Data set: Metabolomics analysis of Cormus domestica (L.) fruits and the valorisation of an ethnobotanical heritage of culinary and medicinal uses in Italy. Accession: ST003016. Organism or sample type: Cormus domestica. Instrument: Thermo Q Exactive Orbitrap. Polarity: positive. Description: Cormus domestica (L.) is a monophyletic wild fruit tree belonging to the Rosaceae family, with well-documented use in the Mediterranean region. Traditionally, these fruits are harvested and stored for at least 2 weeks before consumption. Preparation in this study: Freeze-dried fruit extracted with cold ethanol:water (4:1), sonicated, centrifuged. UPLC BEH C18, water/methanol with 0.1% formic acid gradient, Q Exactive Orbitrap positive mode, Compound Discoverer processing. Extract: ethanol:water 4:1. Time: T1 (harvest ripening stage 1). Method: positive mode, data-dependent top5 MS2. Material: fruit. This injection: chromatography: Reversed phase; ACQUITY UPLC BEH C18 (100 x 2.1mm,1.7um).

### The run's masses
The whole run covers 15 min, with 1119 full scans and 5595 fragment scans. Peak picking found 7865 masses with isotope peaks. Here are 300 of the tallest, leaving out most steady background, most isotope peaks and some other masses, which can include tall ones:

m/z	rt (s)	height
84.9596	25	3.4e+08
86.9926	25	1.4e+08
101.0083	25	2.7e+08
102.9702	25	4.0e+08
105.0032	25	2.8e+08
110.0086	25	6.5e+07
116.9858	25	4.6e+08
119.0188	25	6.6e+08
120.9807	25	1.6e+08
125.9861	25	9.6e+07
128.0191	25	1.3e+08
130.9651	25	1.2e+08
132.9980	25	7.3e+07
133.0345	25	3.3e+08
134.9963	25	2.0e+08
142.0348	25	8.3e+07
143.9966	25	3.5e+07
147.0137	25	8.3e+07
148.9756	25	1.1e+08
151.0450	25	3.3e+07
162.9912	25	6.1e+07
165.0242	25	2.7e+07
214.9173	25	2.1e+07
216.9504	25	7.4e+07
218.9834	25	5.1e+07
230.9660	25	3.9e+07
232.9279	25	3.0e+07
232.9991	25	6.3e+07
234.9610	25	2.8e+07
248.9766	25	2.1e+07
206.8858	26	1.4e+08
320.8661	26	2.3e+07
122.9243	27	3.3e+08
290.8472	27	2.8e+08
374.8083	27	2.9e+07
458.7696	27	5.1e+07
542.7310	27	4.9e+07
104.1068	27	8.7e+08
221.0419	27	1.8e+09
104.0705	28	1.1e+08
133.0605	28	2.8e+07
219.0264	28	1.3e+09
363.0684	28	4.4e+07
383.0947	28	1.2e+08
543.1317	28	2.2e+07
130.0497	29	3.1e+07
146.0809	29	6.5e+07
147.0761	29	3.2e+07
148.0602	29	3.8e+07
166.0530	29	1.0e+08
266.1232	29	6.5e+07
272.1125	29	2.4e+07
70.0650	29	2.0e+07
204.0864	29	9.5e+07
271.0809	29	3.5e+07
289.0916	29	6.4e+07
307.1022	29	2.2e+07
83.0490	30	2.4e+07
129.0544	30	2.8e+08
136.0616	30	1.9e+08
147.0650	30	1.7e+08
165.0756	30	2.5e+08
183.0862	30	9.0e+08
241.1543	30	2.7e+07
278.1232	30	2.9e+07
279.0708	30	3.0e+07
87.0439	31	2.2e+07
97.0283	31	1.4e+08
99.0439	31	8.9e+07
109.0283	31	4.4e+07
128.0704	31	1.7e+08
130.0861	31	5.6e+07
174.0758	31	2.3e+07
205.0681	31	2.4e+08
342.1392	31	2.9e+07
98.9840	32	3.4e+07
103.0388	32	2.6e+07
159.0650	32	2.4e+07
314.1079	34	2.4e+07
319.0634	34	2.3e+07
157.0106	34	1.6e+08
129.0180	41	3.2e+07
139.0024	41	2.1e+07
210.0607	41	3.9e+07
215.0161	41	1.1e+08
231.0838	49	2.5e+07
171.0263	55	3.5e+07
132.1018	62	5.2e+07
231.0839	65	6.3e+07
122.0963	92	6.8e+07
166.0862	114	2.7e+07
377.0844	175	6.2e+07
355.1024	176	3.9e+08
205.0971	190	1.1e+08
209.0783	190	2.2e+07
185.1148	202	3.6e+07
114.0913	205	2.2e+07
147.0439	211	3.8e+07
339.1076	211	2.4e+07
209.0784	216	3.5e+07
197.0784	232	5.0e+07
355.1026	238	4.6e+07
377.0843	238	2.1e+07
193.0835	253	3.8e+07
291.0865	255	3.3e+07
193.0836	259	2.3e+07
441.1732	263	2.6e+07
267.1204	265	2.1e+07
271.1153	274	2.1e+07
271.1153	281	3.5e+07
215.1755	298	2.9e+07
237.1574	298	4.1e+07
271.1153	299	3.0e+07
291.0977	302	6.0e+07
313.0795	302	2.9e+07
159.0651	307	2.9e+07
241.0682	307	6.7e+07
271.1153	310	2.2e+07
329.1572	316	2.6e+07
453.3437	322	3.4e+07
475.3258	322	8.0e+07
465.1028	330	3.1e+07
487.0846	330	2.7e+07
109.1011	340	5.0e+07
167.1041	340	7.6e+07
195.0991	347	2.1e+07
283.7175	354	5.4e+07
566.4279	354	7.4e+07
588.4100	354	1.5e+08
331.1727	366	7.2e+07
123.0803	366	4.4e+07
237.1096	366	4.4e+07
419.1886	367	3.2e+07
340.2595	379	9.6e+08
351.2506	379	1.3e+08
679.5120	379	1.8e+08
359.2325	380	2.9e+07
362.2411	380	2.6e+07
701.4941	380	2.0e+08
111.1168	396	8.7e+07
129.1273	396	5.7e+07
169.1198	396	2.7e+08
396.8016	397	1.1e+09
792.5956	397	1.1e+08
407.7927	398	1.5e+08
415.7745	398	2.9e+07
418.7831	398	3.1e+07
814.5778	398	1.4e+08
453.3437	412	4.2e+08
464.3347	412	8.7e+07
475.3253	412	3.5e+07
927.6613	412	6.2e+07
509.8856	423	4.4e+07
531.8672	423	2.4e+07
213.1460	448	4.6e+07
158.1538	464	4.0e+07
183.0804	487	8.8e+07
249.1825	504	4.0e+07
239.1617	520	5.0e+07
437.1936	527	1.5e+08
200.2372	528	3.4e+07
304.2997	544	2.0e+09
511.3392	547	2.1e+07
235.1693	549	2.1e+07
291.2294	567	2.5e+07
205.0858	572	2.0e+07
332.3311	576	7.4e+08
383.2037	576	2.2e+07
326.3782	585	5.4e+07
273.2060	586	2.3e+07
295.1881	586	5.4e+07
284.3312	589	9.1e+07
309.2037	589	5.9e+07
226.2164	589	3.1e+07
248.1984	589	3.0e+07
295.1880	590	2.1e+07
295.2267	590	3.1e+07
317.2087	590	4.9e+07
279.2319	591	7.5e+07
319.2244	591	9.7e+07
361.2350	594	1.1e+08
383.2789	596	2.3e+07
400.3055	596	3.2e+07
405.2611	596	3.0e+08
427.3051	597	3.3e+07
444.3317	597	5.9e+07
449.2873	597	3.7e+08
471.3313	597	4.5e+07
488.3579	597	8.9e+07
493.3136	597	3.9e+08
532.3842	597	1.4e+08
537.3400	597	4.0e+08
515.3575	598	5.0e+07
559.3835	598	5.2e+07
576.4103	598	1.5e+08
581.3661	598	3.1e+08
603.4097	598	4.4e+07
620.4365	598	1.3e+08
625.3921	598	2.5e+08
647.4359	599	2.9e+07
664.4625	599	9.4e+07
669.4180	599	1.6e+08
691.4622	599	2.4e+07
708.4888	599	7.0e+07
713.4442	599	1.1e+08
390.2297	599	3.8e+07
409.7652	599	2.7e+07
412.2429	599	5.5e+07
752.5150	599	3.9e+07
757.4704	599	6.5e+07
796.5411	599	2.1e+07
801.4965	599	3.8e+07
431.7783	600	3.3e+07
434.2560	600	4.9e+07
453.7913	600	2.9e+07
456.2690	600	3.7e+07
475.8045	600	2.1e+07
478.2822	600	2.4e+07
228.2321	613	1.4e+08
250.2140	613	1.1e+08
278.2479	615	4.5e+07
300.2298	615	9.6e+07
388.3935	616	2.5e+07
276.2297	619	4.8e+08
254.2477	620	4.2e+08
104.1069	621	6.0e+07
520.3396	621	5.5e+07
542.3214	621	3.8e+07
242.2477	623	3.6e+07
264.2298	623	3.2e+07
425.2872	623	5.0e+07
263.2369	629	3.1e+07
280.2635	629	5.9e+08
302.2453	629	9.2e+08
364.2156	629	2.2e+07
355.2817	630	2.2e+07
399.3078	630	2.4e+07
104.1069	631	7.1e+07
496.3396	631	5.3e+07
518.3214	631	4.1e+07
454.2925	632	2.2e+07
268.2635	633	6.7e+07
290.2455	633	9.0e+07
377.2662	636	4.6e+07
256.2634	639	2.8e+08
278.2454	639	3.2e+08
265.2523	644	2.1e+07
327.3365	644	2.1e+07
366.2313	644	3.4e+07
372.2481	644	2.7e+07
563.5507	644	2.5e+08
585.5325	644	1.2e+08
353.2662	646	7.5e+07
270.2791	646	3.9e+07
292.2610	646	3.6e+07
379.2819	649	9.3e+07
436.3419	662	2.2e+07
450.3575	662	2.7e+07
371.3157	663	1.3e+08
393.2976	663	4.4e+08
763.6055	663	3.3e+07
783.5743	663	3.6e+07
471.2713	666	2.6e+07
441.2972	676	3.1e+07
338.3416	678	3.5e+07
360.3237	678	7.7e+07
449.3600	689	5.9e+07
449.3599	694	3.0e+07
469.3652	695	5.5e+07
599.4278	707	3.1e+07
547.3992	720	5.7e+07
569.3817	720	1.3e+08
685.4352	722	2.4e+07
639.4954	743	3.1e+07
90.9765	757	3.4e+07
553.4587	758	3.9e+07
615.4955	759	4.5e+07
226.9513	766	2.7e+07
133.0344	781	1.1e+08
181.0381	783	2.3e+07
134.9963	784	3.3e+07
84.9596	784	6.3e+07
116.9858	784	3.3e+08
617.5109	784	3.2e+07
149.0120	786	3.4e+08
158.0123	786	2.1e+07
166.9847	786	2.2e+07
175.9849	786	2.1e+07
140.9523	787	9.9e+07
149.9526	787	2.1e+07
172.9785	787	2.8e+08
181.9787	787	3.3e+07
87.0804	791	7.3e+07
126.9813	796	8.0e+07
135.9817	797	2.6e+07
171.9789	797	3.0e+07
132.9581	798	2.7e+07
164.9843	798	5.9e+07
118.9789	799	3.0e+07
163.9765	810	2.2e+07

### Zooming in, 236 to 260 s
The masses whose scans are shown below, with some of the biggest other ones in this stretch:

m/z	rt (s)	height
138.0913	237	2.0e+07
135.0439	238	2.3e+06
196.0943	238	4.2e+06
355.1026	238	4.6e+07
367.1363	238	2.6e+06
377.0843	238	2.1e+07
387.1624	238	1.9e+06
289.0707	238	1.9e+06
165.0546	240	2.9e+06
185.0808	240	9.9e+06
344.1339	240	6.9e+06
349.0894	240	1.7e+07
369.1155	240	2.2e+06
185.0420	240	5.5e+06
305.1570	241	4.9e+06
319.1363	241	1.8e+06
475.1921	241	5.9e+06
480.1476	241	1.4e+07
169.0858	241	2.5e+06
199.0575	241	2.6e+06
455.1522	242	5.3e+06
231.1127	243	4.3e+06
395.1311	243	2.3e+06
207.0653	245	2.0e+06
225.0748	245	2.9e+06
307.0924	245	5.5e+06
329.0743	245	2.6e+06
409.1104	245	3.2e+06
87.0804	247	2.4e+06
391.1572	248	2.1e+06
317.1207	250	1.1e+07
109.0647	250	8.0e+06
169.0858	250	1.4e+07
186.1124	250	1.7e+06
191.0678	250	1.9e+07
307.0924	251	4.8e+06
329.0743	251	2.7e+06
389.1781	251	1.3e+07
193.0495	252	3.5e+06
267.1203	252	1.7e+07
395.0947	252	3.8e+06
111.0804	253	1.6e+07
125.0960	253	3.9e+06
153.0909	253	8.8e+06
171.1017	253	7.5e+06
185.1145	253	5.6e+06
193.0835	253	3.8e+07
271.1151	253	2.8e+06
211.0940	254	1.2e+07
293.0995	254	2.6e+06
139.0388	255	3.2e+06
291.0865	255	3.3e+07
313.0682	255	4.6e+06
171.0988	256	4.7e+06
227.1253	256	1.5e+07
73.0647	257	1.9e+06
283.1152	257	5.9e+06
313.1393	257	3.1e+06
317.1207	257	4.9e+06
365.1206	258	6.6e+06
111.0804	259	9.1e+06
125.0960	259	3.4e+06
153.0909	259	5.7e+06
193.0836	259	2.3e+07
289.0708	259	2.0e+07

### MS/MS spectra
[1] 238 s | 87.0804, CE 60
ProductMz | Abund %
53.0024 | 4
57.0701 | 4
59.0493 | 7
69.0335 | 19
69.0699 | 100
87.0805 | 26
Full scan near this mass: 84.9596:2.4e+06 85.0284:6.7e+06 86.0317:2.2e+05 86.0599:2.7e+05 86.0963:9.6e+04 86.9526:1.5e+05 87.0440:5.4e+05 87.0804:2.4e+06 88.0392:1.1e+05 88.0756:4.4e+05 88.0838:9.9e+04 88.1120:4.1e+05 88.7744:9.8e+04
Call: Ion C5H11O+, likely [M+H]+ of C5H10O; structure open.
Possible structures for C5H10O [M+H]+ (probability):
  Cyclopentanol, OC1CCCC1, p=0.25
  2-Methyltetrahydrofuran, CC1CCCO1, p=0.05
  Isoprenol, C=C(C)CCO, p=0.04
  Tetrahydropyran, C1CCOCC1, p=0.03
  not listed, p=0.63
Peak assignments:
  57.0701 C4H9+ loss of CH2O
  59.0493 C3H7O+ loss of C2H4
  69.0699 C5H9+ loss of H2O
  87.0805 precursor

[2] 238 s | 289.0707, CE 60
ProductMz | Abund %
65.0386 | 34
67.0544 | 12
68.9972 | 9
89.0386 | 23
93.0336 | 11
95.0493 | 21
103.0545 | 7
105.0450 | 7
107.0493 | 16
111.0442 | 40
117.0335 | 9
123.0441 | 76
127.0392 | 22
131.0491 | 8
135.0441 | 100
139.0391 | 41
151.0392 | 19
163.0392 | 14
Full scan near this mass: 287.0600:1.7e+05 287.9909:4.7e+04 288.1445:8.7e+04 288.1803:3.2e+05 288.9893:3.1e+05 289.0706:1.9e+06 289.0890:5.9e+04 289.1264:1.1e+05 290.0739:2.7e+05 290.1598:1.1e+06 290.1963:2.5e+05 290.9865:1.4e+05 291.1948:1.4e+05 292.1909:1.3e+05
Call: Ion C15H13O6+, likely [M+H]+ of C15H12O6; structure open.
Possible structures for C15H12O6 [M+H]+ (probability):
  2-(3,4-dihydroxyphenyl)-2H-chromene-3,5,7-triol, OC1=Cc2c(O)cc(O)cc2OC1c1ccc(O)c(O)c1, p=0.11
  O=C1Oc2cc(O)cc(O)c2CC1c1ccc(O)cc1O, p=0.03
  2-(2,6-dihydroxyphenyl)-5,7-dihydroxy-4H-chromen-3-one, O=C1Cc2c(O)cc(O)cc2OC1c1c(O)cccc1O, p=0.03
  not listed, p=0.83
Peak assignments:
  65.0386 C5H5+
  67.0544 C5H7+
  68.9972 C3HO2+
  89.0386 C7H5+
  93.0336 C6H5O+
  95.0493 C6H7O+
  103.0545 C8H7+
  107.0493 C7H7O+
  111.0442 C6H7O2+
  117.0335 C8H5O+
  123.0441 C7H7O2+
  127.0392 C6H7O3+
  131.0491 C9H7O+
  135.0441 C8H7O2+
  139.0391 C7H7O3+
  151.0392 C8H7O3+
  163.0392 C9H7O3+

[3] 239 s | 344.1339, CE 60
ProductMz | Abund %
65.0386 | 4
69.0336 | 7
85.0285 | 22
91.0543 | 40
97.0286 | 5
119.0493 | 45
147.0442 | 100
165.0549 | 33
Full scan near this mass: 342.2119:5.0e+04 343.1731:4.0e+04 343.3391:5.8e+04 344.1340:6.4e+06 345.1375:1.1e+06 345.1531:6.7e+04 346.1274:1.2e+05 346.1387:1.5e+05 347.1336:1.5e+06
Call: Ion C15H22NO8+, likely [M+NH4]+ of C15H18O8; structure open. Likely class: Organooxygen compounds.
Peak assignments:
  65.0386 C5H5+
  69.0336 C4H5O+
  85.0285 C4H5O2+
  91.0543 C7H7+
  97.0286 C5H5O2+
  119.0493 C8H7O+
  147.0442 C9H7O2+
  165.0549 C9H9O3+

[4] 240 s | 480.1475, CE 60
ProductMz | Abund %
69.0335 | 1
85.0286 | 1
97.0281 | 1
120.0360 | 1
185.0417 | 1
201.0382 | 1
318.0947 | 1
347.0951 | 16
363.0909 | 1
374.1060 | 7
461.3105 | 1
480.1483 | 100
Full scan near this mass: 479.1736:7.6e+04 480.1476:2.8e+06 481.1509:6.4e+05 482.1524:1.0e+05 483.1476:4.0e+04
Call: Putatively amygdalin (C20H27NO11, [M+Na]+): N#CC(OC1OC(COC2OC(CO)C(O)C(O)C2O)C(O)C(O)C1O)c1ccccc1 Regioisomers cannot be ruled out by MS2. Belongs to Organic oxygen compounds > Organooxygen compounds.
Peak assignments:
  85.0286 C4H5O2+
  97.0281 C5H5O2+
  318.0947 C14H17NNaO6+
  347.0951 C12H20NaO10+
  374.1060 C13H21NNaO10+
  480.1483 precursor

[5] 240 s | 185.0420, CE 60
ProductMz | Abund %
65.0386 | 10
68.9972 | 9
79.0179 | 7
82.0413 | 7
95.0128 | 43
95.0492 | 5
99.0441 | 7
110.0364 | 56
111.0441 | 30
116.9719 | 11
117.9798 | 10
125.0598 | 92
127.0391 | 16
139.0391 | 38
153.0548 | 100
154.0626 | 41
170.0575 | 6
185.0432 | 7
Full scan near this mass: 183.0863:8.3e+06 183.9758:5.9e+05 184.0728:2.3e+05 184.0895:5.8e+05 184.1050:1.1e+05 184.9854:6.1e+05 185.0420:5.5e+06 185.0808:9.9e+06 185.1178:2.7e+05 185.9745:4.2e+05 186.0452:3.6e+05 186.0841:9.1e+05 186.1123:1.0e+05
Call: Ion formula probably C6H10NaO5+. Some main peaks are unassigned, so the spectrum may be mixed. The spectrum may be mixed.

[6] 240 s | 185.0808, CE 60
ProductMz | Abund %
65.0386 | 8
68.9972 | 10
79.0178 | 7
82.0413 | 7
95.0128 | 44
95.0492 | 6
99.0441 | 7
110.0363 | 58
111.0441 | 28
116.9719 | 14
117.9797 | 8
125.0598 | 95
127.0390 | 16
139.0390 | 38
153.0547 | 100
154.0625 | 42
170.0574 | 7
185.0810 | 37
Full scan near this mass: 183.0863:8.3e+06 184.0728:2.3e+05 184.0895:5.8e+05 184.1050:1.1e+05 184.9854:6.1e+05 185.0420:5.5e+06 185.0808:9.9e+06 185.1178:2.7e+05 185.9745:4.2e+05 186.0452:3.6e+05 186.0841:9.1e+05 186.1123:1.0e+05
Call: Ion C9H13O4+, likely [M+H]+ of C9H12O4; structure open. Likely class: Phenols.
Possible structures for C9H12O4 [M+H]+ (probability):
  3,4,5-Trimethoxyphenol, COc1cc(O)cc(OC)c1OC, p=0.37
  2,4,5-trimethoxyphenol, COc1cc(OC)c(OC)cc1O, p=0.06
  2,3,5-trimethoxyphenol, COc1cc(O)c(OC)c(OC)c1, p=0.06
  not listed, p=0.51
Peak assignments:
  65.0386 C5H5+
  68.9972 C3HO2+
  79.0178 C5H3O+
  95.0128 C5H3O2+ loss of C4H10O2
  95.0492 C6H7O+ loss of C3H6O3
  99.0441 C5H7O2+ loss of C4H6O2
  110.0363 C6H6O2+•
  111.0441 C6H7O2+ loss of C3H6O2
  125.0598 C7H9O2+ loss of C2H4O2
  127.0390 C6H7O3+ loss of C3H6O
  139.0390 C7H7O3+ loss of C2H6O
  153.0547 C8H9O3+ loss of CH4O
  154.0625 C8H10O3+•
  185.0810 precursor

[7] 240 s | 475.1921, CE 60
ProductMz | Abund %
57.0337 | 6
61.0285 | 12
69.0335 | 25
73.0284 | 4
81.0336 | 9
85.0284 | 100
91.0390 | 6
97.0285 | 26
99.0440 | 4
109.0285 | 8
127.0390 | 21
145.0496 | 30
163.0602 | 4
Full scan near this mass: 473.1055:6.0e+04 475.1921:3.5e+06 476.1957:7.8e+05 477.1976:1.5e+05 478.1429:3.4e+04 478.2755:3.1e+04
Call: Comes out with scan 4, and together they fit one molecule, C20H27NO11, as [M+Na]+ there and [M+NH4]+ here. Level 2: amygdalin | C20H27NO11 | [M+NH4]+ | C1(O)C(O)C(CO)OC(OCC2OC(OC(C#N)c3ccccc3)C(O)C(O)C2O)C1O No standard was run, so an isomer is possible. Class: Organic oxygen compounds / Organooxygen compounds.
Peak assignments:
  57.0337 C3H5O+
  61.0285 C2H5O2+
  69.0335 C4H5O+
  73.0284 C3H5O2+
  81.0336 C5H5O+
  85.0284 C4H5O2+
  91.0390 C3H7O3+
  97.0285 C5H5O2+
  99.0440 C5H7O2+
  109.0285 C6H5O2+
  127.0390 C6H7O3+
  145.0496 C6H9O4+
  163.0602 C6H11O5+

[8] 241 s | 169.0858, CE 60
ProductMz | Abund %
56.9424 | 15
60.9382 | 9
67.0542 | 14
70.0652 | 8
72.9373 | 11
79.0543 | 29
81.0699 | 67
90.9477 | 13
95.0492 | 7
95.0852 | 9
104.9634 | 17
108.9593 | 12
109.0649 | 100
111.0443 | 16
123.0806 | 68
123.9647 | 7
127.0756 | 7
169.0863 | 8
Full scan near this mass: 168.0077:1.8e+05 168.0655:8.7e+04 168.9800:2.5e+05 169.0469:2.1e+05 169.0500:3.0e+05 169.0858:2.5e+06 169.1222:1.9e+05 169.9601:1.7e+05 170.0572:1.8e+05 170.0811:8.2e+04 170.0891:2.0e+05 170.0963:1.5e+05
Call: Ion C9H13O3+, likely [M+H]+ of C9H12O3; structure open.
Possible structures for C9H12O3 [M+H]+ (probability):
  3-methyl-2-(3-oxobutyl)-2H-furan-5-one, CC(=O)CCC1OC(=O)C=C1C, p=0.22
  3,5-dimethyl-5-(2-oxopropyl)furan-2-one, CC(=O)CC1(C)C=C(C)C(=O)O1, p=0.10
  CC(=O)CCC1=C(C)COC1=O (in silico), p=0.05
  not listed, p=0.63
Peak assignments:
  67.0542 C5H7+
  79.0543 C6H7+ loss of C3H6O3
  81.0699 C6H9+ loss of C3H4O3
  95.0492 C6H7O+ loss of C3H6O2
  95.0852 C7H11+ loss of C2H2O3
  109.0649 C7H9O+ loss of C2H4O2
  111.0443 C6H7O2+ loss of C3H6O
  123.0806 C8H11O+ loss of CH2O2
  127.0756 C7H11O2+ loss of C2H2O
  169.0863 precursor

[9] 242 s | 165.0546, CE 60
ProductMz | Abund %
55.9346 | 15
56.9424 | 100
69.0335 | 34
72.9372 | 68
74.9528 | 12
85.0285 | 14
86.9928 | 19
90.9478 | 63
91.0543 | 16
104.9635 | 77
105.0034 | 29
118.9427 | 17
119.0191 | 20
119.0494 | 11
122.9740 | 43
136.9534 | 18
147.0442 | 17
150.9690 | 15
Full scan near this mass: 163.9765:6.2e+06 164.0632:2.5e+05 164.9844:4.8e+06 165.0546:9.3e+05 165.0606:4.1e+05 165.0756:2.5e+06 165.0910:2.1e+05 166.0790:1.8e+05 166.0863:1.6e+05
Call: Elutes with scan 3, whose fragments include this mass, so it may be a piece formed before the scan. Without that clue: Ion formula probably C9H9O3+. Some main peaks are unassigned, so the spectrum may be mixed. The spectrum may be mixed.

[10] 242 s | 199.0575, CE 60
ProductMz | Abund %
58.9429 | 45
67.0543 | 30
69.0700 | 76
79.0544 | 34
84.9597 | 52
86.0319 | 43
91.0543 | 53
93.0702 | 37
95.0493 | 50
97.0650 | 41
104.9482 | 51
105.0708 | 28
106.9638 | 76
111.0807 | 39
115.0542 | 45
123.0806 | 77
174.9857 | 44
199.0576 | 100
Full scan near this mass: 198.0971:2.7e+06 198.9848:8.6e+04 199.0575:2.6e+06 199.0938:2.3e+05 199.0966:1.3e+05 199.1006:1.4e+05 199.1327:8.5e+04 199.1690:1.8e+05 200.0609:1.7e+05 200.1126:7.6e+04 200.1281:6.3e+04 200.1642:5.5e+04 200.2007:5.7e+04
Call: By mass alone: 115.0542 C9H7+, 97.0650 C6H9O+, 69.0700 C5H9+, 67.0543 C5H7+.

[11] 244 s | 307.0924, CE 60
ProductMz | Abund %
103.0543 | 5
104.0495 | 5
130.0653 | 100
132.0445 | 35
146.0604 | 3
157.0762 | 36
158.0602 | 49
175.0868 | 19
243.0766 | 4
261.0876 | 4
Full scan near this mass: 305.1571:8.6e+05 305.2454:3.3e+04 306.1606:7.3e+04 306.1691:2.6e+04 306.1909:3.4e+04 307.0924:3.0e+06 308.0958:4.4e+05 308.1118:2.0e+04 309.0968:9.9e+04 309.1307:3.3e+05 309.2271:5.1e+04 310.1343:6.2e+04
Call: Ion C14H15N2O6+, likely [M+H]+ of C14H14N2O6; structure open.
Peak assignments:
  103.0543 C8H7+
  104.0495 C7H6N+
  130.0653 C9H8N+
  132.0445 C8H6NO+
  157.0762 C10H9N2+
  158.0602 C10H8NO+
  175.0868 C10H11N2O+
  261.0876 C13H13N2O4+ loss of CH2O2

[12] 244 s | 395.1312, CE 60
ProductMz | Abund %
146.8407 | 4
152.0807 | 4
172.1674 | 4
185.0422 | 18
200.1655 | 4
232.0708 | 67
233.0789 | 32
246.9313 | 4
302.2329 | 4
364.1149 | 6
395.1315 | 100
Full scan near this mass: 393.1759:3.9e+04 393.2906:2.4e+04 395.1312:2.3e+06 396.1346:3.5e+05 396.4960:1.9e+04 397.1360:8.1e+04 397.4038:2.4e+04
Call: Likely Syringin, COc1cc(C=CCO)cc(OC)c1OC1OC(CO)C(O)C(O)C1O or a close isomer (C17H24O9, [M+Na]+). Likely class: Organooxygen compounds.
Peak assignments:
  185.0422 C6H10NaO5+
  232.0708 C11H13NaO4+•
  233.0789 C11H14NaO4+
  395.1315 precursor

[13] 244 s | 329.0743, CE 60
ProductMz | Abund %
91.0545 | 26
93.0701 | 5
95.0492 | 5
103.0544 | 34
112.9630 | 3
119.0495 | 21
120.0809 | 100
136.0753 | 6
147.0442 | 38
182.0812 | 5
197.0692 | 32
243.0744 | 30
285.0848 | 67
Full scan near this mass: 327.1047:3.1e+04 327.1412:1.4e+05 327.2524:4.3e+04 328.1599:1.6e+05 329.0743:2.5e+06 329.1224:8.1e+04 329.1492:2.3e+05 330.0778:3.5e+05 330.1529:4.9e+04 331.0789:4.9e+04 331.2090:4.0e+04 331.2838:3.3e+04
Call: Comes out with scan 11, and the two masses fit one molecule, C14H14N2O6, as [M+H]+ there and [M+Na]+ here. So this ion is probably C14H14N2NaO6+.
Peak assignments:
  91.0545 C7H7+
  93.0701 C7H9+
  95.0492 C6H7O+
  103.0544 C8H7+
  119.0495 C8H7O+
  120.0809 C8H10N+
  136.0753 C8H10NO+
  147.0442 C9H7O2+
  182.0812 C9H12NO3+
  197.0692 C10H10N2NaO+
  243.0744 C11H12N2NaO3+ loss of C3H2O3
  285.0848 C13H14N2NaO4+ loss of CO2

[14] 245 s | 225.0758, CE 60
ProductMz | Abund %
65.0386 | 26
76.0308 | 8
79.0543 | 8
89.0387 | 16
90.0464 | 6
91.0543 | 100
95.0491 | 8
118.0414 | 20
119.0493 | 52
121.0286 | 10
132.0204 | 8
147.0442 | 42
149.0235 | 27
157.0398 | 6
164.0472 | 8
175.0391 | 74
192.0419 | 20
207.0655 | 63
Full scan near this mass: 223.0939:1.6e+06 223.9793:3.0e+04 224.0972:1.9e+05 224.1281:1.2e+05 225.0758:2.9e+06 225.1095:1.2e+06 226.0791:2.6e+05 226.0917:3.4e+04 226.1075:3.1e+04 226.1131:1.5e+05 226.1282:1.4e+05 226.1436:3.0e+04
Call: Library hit: Sinapic acid; C11H12O5; [M+H]+; c1c(C=CC(=O)O)cc(OC)c(O)c1OC. Class: Cinnamic acids and derivatives.
Peak assignments:
  65.0386 C5H5+
  79.0543 C6H7+
  89.0387 C7H5+
  91.0543 C7H7+ benzyl/tropylium
  95.0491 C6H7O+
  118.0414 C8H6O+•
  119.0493 C8H7O+
  121.0286 C7H5O2+
  147.0442 C9H7O2+ coumaroyl acylium
  149.0235 C8H5O3+ loss of C3H8O2
  175.0391 C10H7O3+
  192.0419 C10H8O4+•
  207.0655 C11H11O4+ loss of H2O

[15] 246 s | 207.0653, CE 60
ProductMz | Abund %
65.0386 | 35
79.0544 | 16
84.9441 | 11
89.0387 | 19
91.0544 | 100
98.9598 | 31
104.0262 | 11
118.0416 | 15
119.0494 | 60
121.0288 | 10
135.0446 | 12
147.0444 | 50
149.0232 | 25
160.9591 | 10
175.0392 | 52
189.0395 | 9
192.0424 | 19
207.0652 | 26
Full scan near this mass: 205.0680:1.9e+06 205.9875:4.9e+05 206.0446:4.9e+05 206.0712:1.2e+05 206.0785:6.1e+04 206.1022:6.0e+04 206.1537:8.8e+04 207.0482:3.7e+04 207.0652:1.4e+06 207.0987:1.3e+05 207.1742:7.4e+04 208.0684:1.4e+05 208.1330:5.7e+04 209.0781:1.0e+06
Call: The ion is C11H11O4+. Likely class: Cinnamic acids and derivatives.
Peak assignments:
  65.0386 C5H5+
  79.0544 C6H7+
  89.0387 C7H5+
  91.0544 C7H7+
  104.0262 C7H4O+•
  118.0416 C8H6O+•
  119.0494 C8H7O+ loss of C3H4O3
  121.0288 C7H5O2+ loss of C4H6O2
  135.0446 C8H7O2+ loss of C3H4O2
  147.0444 C9H7O2+ loss of C2H4O2
  149.0232 C8H5O3+ loss of C3H6O
  175.0392 C10H7O3+ loss of CH4O
  192.0424 C10H8O4+•
  207.0652 precursor

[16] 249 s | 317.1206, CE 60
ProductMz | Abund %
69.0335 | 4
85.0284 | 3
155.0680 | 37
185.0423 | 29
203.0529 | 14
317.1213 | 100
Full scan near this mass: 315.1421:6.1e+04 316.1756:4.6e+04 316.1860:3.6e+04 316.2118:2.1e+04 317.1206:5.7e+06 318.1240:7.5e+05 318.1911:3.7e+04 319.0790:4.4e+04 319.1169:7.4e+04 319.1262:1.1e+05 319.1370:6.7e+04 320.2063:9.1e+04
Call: Ion C12H22NaO8+, likely [M+Na]+ of C12H22O8; structure open.
Peak assignments:
  69.0335 C4H5O+
  85.0284 C4H5O2+
  155.0680 C6H12NaO3+
  185.0423 C6H10NaO5+
  203.0529 C6H12NaO6+
  317.1213 precursor

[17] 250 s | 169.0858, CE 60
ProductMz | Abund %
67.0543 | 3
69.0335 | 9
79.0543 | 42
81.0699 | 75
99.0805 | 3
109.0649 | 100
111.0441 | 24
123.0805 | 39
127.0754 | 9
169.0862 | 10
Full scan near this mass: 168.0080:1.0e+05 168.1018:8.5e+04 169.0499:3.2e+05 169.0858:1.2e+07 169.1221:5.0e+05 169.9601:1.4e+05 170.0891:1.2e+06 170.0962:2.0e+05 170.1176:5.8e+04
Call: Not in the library, but it fragments like Terrein (CCCC1CC(=O)C(=O)C1=O) offset by +14.0157 = +CH2. 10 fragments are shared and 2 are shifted. So [M+H]+ of C9H12O3. The formula is firmer than the structure.
Peak assignments:
  67.0543 C5H7+
  69.0335 C4H5O+
  79.0543 C6H7+ loss of C3H6O3
  81.0699 C6H9+ loss of C3H4O3
  109.0649 C7H9O+ loss of C2H4O2
  111.0441 C6H7O2+ loss of C3H6O
  123.0805 C8H11O+ loss of CH2O2
  127.0754 C7H11O2+ loss of C2H2O
  169.0862 precursor

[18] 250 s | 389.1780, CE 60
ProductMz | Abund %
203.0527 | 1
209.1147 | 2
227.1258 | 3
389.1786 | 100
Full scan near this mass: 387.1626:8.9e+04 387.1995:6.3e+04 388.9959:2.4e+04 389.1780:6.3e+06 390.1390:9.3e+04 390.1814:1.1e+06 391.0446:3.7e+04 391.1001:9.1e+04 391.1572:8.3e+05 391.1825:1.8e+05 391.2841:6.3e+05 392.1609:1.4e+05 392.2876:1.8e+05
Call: Ion C16H30NaO9+, likely [M+Na]+ of C16H30O9; structure open.
Peak assignments:
  203.0527 C6H12NaO6+
  209.1147 C10H18NaO3+
  227.1258 C10H20NaO4+
  389.1786 precursor

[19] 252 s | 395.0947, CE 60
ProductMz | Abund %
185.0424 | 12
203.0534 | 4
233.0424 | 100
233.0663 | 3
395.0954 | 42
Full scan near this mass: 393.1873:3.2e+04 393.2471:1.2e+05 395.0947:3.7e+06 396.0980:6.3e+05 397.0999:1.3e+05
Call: Ion C16H20NaO10+, likely [M+Na]+ of C16H20O10; structure open.
Peak assignments:
  185.0424 C6H10NaO5+
  233.0424 C10H10NaO5+
  395.0954 precursor

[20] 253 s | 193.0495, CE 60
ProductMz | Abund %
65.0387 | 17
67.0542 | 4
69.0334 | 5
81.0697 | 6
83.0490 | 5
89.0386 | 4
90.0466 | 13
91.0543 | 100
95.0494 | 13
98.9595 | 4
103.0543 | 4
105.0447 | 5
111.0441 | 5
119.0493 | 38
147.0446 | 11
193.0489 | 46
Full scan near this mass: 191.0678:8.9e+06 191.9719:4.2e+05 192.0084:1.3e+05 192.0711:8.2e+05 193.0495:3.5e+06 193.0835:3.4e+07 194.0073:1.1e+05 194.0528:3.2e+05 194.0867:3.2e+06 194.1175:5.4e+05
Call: Ion C10H9O4+, likely [M+H]+ of C10H8O4; structure open.
Peak assignments:
  65.0387 C5H5+
  69.0334 C4H5O+
  89.0386 C7H5+
  90.0466 C7H6+•
  91.0543 C7H7+
  95.0494 C6H7O+ loss of C4H2O3
  111.0441 C6H7O2+ loss of C4H2O2
  119.0493 C8H7O+ loss of C2H2O3
  147.0446 C9H7O2+ loss of CH2O2
  193.0489 precursor

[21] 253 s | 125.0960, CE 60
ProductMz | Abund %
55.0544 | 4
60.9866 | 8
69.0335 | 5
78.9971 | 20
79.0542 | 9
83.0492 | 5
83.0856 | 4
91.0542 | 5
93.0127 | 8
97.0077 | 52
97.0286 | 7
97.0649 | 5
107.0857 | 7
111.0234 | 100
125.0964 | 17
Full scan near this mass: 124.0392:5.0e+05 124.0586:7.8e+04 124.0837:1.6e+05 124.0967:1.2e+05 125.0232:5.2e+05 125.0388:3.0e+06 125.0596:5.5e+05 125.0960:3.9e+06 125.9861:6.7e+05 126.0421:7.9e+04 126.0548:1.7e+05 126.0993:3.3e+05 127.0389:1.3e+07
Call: Ion C8H13O+, likely [M+H]+ of C8H12O; structure open. Some main peaks are unassigned, so the spectrum may be mixed. The spectrum may be mixed.

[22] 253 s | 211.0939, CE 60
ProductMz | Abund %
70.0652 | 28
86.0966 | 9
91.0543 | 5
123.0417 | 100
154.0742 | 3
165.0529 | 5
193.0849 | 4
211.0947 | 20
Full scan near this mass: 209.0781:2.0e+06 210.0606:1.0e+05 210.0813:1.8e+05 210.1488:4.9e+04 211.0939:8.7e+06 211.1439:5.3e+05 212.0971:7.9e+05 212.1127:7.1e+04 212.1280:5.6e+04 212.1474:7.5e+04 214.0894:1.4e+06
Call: By mass alone: 70.0652 C4H8N+. Commonly read as 70.0652 (proline immonium), though other structures fit.

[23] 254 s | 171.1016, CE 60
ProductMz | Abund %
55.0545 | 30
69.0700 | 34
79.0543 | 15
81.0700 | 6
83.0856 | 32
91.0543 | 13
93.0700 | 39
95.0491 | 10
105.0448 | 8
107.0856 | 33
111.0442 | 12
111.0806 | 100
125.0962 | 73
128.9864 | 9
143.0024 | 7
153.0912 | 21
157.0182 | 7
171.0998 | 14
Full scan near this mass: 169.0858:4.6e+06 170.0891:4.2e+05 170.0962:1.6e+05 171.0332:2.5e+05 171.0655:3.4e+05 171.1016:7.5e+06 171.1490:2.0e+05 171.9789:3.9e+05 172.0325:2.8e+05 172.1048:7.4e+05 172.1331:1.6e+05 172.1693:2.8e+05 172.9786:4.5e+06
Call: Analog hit: 6-[(2Z)-pent-2-en-1-yl]oxan-2-one | CCC=CCC1CCCC(=O)O1 | [M+H]+ | delta +1.9793 | +O -CH2. 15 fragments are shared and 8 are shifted. Likely C9H14O3, observed as [M+H]+. The link is tentative.
Peak assignments:
  55.0545 C4H7+
  69.0700 C5H9+
  79.0543 C6H7+ loss of C3H8O3
  81.0700 C6H9+ loss of C3H6O3
  83.0856 C6H11+ loss of C3H4O3
  91.0543 C7H7+
  93.0700 C7H9+ loss of C2H6O3
  95.0491 C6H7O+ loss of C3H8O2
  107.0856 C8H11+ loss of CH2O2 + H2O
  111.0442 C6H7O2+ loss of C3H8O
  111.0806 C7H11O+ loss of C2H4O2
  125.0962 C8H13O+ loss of CH2O2
  153.0912 C9H13O2+ loss of H2O
  171.0998 precursor

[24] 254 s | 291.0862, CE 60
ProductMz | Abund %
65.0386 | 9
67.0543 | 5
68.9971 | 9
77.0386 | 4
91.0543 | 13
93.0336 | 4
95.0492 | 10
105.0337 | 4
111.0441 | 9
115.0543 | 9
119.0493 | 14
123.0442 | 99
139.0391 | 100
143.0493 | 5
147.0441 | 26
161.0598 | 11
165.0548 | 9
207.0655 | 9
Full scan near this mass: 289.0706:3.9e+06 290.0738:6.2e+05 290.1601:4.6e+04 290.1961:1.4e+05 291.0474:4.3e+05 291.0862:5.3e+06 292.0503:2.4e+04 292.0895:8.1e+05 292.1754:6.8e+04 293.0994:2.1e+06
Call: [M+H]+, C15H14O6, Oc1cc(O)c2c(c1)OC(c1ccc(O)c(O)c1)C(O)C2, epicatechin [level 2] Alternative with the same formula: 3`,4,4`,5,7-Pentahydroxyflavan (Oc1cc(O)c2c(c1)OC(c1ccc(O)c(O)c1)CC2O). Compound class: Phenylpropanoids and polyketides / Flavonoids.
Peak assignments:
  65.0386 C5H5+
  67.0543 C5H7+
  68.9971 C3HO2+
  77.0386 C6H5+
  91.0543 C7H7+
  93.0336 C6H5O+
  95.0492 C6H7O+
  105.0337 C7H5O+
  111.0441 C6H7O2+
  115.0543 C9H7+
  119.0493 C8H7O+
  123.0442 C7H7O2+
  139.0391 C7H7O3+
  143.0493 C10H7O+
  147.0441 C9H7O2+
  161.0598 C10H9O2+
  165.0548 C9H9O3+

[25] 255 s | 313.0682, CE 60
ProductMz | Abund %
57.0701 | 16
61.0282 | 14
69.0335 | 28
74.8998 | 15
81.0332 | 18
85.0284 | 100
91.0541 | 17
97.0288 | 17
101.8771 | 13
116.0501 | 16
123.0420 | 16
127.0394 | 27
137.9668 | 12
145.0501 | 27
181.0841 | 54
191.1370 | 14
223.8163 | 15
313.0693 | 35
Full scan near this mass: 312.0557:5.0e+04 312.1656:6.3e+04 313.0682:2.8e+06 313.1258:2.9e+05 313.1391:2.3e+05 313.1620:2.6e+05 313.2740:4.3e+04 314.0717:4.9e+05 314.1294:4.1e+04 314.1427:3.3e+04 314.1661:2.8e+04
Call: Elutes with scan 24, and together they fit one molecule, C15H14O6, as [M+H]+ there and [M+Na]+ here. Likely epicatechin, Oc1cc(O)c2c(c1)OC(c1ccc(O)c(O)c1)C(O)C2 (C15H14O6, [M+Na]+). Likely class: Flavonoids. This ion alone may not settle the call.
Peak assignments:
  57.0701 C4H9+
  61.0282 C2H5O2+
  69.0335 C4H5O+
  81.0332 C5H5O+
  85.0284 C4H5O2+
  91.0541 C7H7+ benzyl/tropylium
  97.0288 C5H5O2+
  123.0420 C5H8NaO2+
  127.0394 C6H7O3+
  145.0501 C6H9O4+
  313.0693 precursor

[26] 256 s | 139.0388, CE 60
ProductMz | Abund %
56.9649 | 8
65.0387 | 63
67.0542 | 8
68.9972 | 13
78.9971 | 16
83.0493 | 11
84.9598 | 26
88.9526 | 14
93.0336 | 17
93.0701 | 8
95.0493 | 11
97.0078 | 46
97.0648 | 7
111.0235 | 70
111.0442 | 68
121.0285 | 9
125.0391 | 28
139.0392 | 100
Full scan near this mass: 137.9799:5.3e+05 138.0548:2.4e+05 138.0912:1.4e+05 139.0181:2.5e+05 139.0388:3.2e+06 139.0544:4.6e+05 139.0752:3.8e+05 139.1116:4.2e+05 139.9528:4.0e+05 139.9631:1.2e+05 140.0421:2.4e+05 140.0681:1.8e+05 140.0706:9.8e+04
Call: Ion formula probably C7H7O3+.

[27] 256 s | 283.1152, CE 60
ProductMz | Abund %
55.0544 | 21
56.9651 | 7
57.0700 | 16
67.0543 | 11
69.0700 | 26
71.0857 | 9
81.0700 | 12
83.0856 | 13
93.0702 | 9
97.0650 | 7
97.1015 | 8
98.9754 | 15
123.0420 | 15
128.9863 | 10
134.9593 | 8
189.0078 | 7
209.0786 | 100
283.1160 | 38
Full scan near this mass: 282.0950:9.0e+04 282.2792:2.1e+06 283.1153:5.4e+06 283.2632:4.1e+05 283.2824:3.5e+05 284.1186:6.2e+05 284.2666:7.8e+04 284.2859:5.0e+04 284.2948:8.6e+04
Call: Ion C12H20NaO6+, likely [M+Na]+ of C12H20O6; structure open.
Peak assignments:
  55.0544 C4H7+
  57.0700 C4H9+
  67.0543 C5H7+
  69.0700 C5H9+
  71.0857 C5H11+
  81.0700 C6H9+
  83.0856 C6H11+
  93.0702 C7H9+
  97.0650 C6H9O+
  97.1015 C7H13+
  123.0420 C5H8NaO2+
  209.0786 C9H14NaO4+ loss of C3H6O2
  283.1160 precursor

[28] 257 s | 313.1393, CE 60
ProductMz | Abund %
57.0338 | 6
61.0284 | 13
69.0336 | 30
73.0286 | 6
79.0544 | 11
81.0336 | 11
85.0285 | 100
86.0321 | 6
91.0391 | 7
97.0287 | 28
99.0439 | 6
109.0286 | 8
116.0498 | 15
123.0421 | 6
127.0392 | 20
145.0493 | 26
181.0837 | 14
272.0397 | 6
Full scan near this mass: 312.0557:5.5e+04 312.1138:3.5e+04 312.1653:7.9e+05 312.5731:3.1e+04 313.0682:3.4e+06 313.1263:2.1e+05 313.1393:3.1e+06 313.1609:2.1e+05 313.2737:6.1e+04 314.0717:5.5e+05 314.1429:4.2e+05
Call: Tentatively Prulaurasin, N#CC(OC1OC(CO)C(O)C(O)C1O)c1ccccc1 or a related isomer (C14H17NO6, [M+NH4]+). Likely class: Organooxygen compounds. The spectrum may be mixed.
Peak assignments:
  57.0338 C3H5O+
  61.0284 C2H5O2+
  69.0336 C4H5O+
  73.0286 C3H5O2+
  79.0544 C6H7+
  81.0336 C5H5O+
  85.0285 C4H5O2+
  91.0391 C3H7O3+
  97.0287 C5H5O2+
  99.0439 C5H7O2+
  109.0286 C6H5O2+
  116.0498 C8H6N+
  127.0392 C6H7O3+
  145.0493 C6H9O4+

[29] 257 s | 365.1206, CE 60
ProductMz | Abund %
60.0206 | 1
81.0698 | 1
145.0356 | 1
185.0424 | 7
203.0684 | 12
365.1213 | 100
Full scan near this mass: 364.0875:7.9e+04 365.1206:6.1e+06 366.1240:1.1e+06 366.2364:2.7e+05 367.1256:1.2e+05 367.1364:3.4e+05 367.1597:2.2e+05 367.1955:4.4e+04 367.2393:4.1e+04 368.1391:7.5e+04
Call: The ion is C16H22NaO8+.
Peak assignments:
  81.0698 C6H9+
  185.0424 C6H10NaO5+
  203.0684 C10H12NaO3+
  365.1213 precursor

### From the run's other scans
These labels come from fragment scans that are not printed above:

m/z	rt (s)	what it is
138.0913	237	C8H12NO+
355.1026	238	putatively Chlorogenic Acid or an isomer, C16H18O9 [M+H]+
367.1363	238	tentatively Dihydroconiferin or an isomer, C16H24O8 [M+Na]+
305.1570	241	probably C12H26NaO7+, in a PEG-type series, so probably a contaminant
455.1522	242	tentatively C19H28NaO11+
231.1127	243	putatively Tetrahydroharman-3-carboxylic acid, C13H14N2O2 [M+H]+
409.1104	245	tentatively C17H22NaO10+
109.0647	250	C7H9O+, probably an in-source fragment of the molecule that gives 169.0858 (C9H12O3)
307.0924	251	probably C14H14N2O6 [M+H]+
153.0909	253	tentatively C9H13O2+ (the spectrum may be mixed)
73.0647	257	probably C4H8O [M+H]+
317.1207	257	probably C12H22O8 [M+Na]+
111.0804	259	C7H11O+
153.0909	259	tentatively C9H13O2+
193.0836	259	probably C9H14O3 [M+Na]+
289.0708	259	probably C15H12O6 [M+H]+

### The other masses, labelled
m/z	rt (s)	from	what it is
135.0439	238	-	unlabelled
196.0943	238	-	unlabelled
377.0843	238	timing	probably [M+Na]+ of the molecule that gives 355.1026 (putatively Chlorogenic Acid or an isomer)
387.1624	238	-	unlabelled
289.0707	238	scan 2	probably C15H12O6 [M+H]+
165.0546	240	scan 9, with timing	C9H9O3+, probably an in-source fragment of the molecule that gives 344.1339 (C15H18O8)
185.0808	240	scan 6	probably C9H12O4 [M+H]+
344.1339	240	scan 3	probably C15H18O8 [M+NH4]+
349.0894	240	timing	probably [M+Na]+ of the molecule that gives 344.1339 (C15H18O8)
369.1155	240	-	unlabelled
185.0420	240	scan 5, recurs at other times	tentatively C6H10NaO5+ (the spectrum may be mixed) (perhaps background, or a peak's tail)
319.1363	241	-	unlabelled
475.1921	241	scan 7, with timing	probably [M+NH4]+ of the molecule that gives 480.1476 (putatively amygdalin or an isomer)
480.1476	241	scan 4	putatively amygdalin or an isomer, C20H27NO11 [M+Na]+
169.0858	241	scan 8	probably C9H12O3 [M+H]+
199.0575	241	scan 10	unlabelled
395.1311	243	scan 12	likely Syringin or an isomer, C17H24O9 [M+Na]+
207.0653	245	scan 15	C11H11O4+
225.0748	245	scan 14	putatively Sinapic acid, C11H12O5 [M+H]+
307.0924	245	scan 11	probably C14H14N2O6 [M+H]+
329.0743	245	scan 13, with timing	probably [M+Na]+ of the molecule that gives 307.0924 (C14H14N2O6)
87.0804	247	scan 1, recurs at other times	probably C5H10O [M+H]+ (perhaps background, or a peak's tail)
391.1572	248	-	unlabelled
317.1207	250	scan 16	probably C12H22O8 [M+Na]+
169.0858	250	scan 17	probably C9H12O3 [M+H]+
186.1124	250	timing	probably [M+NH4]+ of the molecule that gives 169.0858 (C9H12O3)
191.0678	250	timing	probably [M+Na]+ of the molecule that gives 169.0858 (C9H12O3)
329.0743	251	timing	probably [M+Na]+ of the molecule that gives 307.0924 (C14H14N2O6)
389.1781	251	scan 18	probably C16H30O9 [M+Na]+
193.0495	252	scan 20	probably C10H8O4 [M+H]+
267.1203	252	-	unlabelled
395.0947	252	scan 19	probably C16H20O10 [M+Na]+
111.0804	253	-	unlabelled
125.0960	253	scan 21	probably C8H12O [M+H]+ (the spectrum may be mixed)
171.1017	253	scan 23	probably C9H14O3 [M+H]+
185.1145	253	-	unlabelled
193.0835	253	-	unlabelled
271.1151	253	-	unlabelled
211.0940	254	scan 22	unlabelled
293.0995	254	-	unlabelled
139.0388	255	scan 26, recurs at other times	tentatively C7H7O3+ (perhaps background, or a peak's tail)
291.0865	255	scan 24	putatively epicatechin or an isomer, C15H14O6 [M+H]+
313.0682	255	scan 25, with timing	probably [M+Na]+ of the molecule that gives 291.0865 (putatively epicatechin or an isomer)
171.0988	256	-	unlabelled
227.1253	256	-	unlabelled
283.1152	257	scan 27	probably C12H20O6 [M+Na]+
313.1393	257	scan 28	tentatively Prulaurasin or an isomer, C14H17NO6 [M+NH4]+ (the spectrum may be mixed)
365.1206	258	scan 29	C16H22NaO8+
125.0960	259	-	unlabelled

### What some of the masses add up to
- At 238 s, 2 masses probably come from one molecule, putatively Chlorogenic Acid or an isomer (C16H18O9): 355.1026 [M+H]+ and 377.0843 [M+Na]+.
- At 240 s, 3 masses probably come from one molecule, C15H18O8: 344.1339 [M+NH4]+, 349.0894 [M+Na]+ and 165.0546 fragment.
- At 241 s, 2 masses probably come from one molecule, putatively amygdalin or an isomer (C20H27NO11): 480.1476 [M+Na]+ and 475.1921 [M+NH4]+.
- At 245 s, 2 masses probably come from one molecule, C14H14N2O6: 307.0924 [M+H]+ and 329.0743 [M+Na]+.
- At 250 s, 4 masses probably come from one molecule, C9H12O3: 169.0858 [M+H]+, 191.0678 [M+Na]+, 186.1124 [M+NH4]+ and 109.0647 fragment.
- At 251 s, 2 masses probably come from one molecule, C14H14N2O6: 307.0924 [M+H]+ and 329.0743 [M+Na]+.
- At 255 s, 2 masses probably come from one molecule, putatively epicatechin or an isomer (C15H14O6): 291.0865 [M+H]+ and 313.0682 [M+Na]+.